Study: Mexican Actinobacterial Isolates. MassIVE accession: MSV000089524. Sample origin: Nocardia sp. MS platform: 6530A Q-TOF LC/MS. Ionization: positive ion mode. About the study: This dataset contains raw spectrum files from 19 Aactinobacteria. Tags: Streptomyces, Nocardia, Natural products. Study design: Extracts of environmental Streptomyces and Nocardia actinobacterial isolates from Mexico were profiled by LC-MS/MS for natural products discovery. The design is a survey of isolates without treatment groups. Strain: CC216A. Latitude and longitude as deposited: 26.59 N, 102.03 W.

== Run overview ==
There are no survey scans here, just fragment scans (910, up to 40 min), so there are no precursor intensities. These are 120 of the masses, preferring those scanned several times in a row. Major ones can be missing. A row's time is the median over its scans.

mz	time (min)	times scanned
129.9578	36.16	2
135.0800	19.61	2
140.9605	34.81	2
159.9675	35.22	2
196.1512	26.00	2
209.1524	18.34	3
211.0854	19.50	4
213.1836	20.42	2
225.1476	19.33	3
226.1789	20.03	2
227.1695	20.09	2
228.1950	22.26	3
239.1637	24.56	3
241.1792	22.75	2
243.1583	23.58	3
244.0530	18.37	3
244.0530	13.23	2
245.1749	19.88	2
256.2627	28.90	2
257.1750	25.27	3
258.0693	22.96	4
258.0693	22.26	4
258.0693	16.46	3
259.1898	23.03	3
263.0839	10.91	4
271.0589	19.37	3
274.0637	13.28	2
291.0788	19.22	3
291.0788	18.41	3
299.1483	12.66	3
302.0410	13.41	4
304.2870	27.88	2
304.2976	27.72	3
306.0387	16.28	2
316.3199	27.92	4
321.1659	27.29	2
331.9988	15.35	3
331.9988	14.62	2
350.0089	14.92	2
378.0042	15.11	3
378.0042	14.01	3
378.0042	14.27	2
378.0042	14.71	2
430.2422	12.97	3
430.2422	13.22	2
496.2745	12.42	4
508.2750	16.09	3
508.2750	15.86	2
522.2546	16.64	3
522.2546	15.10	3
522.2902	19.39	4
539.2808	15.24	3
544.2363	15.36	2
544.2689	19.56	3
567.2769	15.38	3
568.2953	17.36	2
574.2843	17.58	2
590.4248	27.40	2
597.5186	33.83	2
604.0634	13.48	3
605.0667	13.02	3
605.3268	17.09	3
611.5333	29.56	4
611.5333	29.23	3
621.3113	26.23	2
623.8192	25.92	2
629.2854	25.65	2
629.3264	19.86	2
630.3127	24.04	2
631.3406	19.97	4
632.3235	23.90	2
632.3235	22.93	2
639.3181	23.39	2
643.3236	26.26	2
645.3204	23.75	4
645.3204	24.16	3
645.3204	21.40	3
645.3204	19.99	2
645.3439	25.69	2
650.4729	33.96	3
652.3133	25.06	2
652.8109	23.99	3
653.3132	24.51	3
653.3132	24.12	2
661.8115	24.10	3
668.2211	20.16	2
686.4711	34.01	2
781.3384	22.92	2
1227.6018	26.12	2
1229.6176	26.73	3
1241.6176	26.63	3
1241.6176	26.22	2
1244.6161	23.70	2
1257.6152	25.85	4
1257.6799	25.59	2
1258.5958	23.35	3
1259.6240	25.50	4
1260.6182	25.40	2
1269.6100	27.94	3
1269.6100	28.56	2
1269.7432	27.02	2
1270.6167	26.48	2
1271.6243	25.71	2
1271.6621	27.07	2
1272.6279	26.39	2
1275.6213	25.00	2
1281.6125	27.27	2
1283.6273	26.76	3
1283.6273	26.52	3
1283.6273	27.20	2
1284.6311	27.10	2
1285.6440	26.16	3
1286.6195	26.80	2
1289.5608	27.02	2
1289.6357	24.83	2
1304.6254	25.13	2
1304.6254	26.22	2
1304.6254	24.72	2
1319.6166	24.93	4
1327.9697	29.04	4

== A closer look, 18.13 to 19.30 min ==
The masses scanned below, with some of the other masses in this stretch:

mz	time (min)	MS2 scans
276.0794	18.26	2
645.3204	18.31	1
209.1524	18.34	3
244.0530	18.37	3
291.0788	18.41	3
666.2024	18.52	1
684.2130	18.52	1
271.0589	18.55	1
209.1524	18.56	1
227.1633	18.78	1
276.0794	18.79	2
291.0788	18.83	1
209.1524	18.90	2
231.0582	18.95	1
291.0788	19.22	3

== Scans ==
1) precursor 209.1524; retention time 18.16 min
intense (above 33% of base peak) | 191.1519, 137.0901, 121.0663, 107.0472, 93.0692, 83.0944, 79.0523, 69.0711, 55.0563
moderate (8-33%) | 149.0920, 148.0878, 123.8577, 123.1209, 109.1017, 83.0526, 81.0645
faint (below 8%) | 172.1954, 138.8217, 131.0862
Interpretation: The ion is C13H21O2+. A better scan would help confirm this.
Peak formulas, by exact mass:
  69.0711 C5H9+
  79.0523 C6H7+
  93.0692 C7H9+
  107.0472 C7H7O+
  109.1017 C8H13+
  121.0663 C8H9O+
  131.0862 C10H11+

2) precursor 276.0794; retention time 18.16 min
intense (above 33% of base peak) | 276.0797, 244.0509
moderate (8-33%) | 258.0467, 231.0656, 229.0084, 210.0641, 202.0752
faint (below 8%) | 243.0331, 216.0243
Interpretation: [M+H]+ of C13H13N3O2S, probably Collismycin A, COc1cc(-c2ccccn2)nc(C=NO)c1SC.
Candidates for C13H13N3O2S [M+H]+, with the chance of each:
  Collismycin A, COc1cc(-c2ccccn2)nc(C=NO)c1SC 76%
  something else 24%
Peak formulas, by exact mass:
  210.0641 C12H8N3O+
  244.0509 C12H10N3OS+
  276.0797 C13H14N3O2S+ precursor

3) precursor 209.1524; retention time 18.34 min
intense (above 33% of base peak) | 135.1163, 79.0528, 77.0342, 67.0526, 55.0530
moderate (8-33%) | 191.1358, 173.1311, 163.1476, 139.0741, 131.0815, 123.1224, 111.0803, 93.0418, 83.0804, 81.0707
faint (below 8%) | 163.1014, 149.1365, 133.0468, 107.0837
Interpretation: The ion is C13H21O2+.
Peak formulas, by exact mass:
  55.0530 C4H7+
  67.0526 C5H7+
  79.0528 C6H7+
  81.0707 C6H9+
  107.0837 C8H11+
  111.0803 C7H11O+
  135.1163 C10H15+
  139.0741 C8H11O2+
  163.1476 C12H19+
  173.1311 C13H17+

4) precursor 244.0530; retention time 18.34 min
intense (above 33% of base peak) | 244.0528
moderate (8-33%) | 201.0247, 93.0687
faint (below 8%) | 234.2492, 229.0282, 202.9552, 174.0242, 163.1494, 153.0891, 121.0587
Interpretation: Tentative composition C12H10N3OS+. Possibly formed in the source.

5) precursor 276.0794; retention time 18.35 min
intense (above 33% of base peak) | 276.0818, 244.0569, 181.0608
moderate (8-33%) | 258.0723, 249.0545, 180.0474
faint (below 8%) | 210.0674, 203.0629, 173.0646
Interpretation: Tentative composition C13H14N3O2S+.

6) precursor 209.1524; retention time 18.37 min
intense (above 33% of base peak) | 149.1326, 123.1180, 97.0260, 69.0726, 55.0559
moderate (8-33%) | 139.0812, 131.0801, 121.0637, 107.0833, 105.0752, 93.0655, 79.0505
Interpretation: The ion is C13H21O2+. A better scan would help confirm this. Much of the strong signal is not assigned to this ion.

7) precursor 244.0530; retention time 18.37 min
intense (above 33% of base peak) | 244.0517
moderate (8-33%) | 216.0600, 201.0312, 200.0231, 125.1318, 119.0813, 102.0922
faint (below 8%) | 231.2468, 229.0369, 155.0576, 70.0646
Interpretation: No formula scored well. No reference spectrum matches.

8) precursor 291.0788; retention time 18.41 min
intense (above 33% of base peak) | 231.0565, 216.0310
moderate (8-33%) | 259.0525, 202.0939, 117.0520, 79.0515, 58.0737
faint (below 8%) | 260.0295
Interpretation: Losses from the precursor: CH4O to 259.0525, C2H4O2 to 231.0565. No formula scored well. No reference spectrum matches.

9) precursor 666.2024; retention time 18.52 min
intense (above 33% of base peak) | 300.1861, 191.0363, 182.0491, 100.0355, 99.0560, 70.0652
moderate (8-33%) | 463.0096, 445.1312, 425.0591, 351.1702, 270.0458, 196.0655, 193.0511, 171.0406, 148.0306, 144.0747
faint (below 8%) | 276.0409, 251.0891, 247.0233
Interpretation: Low-mass fragments fit 144.0747 C5H10N3O2+, 99.0560 C4H7N2O+, 70.0652 C4H8N+. Often a marker: 70.0652 (proline immonium); isomers are possible. No formula scored well. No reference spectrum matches.

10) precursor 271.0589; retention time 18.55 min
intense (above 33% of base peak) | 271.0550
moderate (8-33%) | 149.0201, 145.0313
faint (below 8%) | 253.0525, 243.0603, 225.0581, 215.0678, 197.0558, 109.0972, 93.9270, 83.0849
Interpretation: Losses from the precursor: C2H2O3 to 197.0558. Low-mass fragments fit 83.0849 C6H11+. No formula scored well. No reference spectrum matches.

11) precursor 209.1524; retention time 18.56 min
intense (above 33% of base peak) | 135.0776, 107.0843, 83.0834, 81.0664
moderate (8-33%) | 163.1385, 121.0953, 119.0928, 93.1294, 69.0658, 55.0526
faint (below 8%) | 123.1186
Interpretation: Tentative composition C13H21O2+. A better scan would help confirm this. Much of the strong signal is not assigned to this ion.

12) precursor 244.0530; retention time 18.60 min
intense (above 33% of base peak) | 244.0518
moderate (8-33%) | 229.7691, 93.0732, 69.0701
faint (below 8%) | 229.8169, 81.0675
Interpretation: Tentative composition C12H10N3OS+. Possibly formed in the source.

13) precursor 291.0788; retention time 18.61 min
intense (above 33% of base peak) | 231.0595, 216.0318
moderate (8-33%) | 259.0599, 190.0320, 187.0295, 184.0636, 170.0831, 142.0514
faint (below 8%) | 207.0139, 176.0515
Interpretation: C14H15N2O3S+; most likely C14H14N2O3S as [M+H]+. No structure assigned. A better scan would help confirm this.
Peak formulas, by exact mass:
  142.0514 C6H8NO3+
  176.0515 C10H10NS+
  190.0320 C10H8NOS+
  231.0595 C12H11N2OS+

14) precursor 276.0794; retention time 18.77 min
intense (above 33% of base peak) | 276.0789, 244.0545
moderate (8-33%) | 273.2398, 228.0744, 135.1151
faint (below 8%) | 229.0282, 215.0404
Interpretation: [M+H]+ of C13H13N3O2S, probably Collismycin A, COc1cc(-c2ccccn2)nc(C=NO)c1SC.
Candidates for C13H13N3O2S [M+H]+, with the chance of each:
  Collismycin A, COc1cc(-c2ccccn2)nc(C=NO)c1SC 76%
  something else 24%
Peak formulas, by exact mass:
  228.0744 C12H10N3O2+
  244.0545 C12H10N3OS+
  276.0789 C13H14N3O2S+ precursor

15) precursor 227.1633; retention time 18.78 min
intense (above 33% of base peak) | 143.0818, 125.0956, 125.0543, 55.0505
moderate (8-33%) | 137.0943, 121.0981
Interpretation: Tentative composition C13H23O3+. A better scan would help confirm this. Much of the strong signal is not assigned to this ion.

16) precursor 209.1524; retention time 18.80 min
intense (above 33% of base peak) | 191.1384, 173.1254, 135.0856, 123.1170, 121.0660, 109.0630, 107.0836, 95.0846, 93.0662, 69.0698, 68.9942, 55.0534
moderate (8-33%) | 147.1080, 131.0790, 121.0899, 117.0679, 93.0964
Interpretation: Tentative composition C13H21O2+.
Peak formulas, by exact mass:
  55.0534 C4H7+
  69.0698 C5H9+
  95.0846 C7H11+
  107.0836 C8H11+
  109.0630 C7H9O+
  121.0660 C8H9O+
  123.1170 C9H15+

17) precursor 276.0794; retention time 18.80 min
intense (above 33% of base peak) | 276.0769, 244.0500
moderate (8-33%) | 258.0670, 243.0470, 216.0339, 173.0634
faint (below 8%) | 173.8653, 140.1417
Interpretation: The ion is C13H14N3O2S+. A better scan would help confirm this.

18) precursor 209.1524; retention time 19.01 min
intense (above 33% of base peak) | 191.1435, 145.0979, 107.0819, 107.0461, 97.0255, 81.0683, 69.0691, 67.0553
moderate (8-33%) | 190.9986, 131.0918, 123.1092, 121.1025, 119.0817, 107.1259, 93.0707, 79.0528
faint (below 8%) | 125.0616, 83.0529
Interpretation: Tentative composition C13H21O2+. Much of the strong signal is not assigned to this ion.

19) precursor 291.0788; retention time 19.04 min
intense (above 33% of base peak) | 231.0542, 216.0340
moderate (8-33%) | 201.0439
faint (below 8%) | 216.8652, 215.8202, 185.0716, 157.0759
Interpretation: Tentative formulas, best first: C15H16O4P+, score 0.68; C16H16ClO3+, score 0.21. The first would be C15H15O4P as [M+H]+. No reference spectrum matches.

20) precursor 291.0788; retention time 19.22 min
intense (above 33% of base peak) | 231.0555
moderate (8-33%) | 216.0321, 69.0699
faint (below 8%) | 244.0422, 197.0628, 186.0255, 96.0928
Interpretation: Losses from the precursor: C2H4O2 to 231.0555. Low-mass fragments fit 69.0699 C5H9+. No formula scored well. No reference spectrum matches.

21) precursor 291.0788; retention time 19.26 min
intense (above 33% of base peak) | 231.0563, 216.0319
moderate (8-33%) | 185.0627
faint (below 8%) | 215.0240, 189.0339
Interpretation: C14H15N2O3S+; most likely C14H14N2O3S as [M+H]+. No structure assigned.
Peak formulas, by exact mass:
  231.0563 C12H11N2OS+

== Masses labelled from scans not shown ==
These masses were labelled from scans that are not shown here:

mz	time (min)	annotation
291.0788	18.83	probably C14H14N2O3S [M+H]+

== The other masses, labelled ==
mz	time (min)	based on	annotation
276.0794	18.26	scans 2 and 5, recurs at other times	likely Collismycin A, C13H13N3O2S [M+H]+ (perhaps background, or a peak's tail)
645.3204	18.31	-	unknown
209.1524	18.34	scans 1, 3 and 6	probably C13H21O2+
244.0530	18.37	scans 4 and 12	tentatively C12H10N3OS+
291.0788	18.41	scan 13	probably C14H14N2O3S [M+H]+
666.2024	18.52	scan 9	unknown
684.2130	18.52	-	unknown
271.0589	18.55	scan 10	unknown
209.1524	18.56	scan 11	tentatively C13H21O2+ (the spectrum may be mixed)
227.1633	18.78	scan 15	tentatively C13H23O3+ (the spectrum may be mixed)
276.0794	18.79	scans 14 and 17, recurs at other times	likely Collismycin A, C13H13N3O2S [M+H]+ (perhaps background, or a peak's tail)
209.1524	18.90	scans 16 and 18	tentatively C13H21O2+
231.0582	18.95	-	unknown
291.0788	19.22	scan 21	probably C14H14N2O3S [M+H]+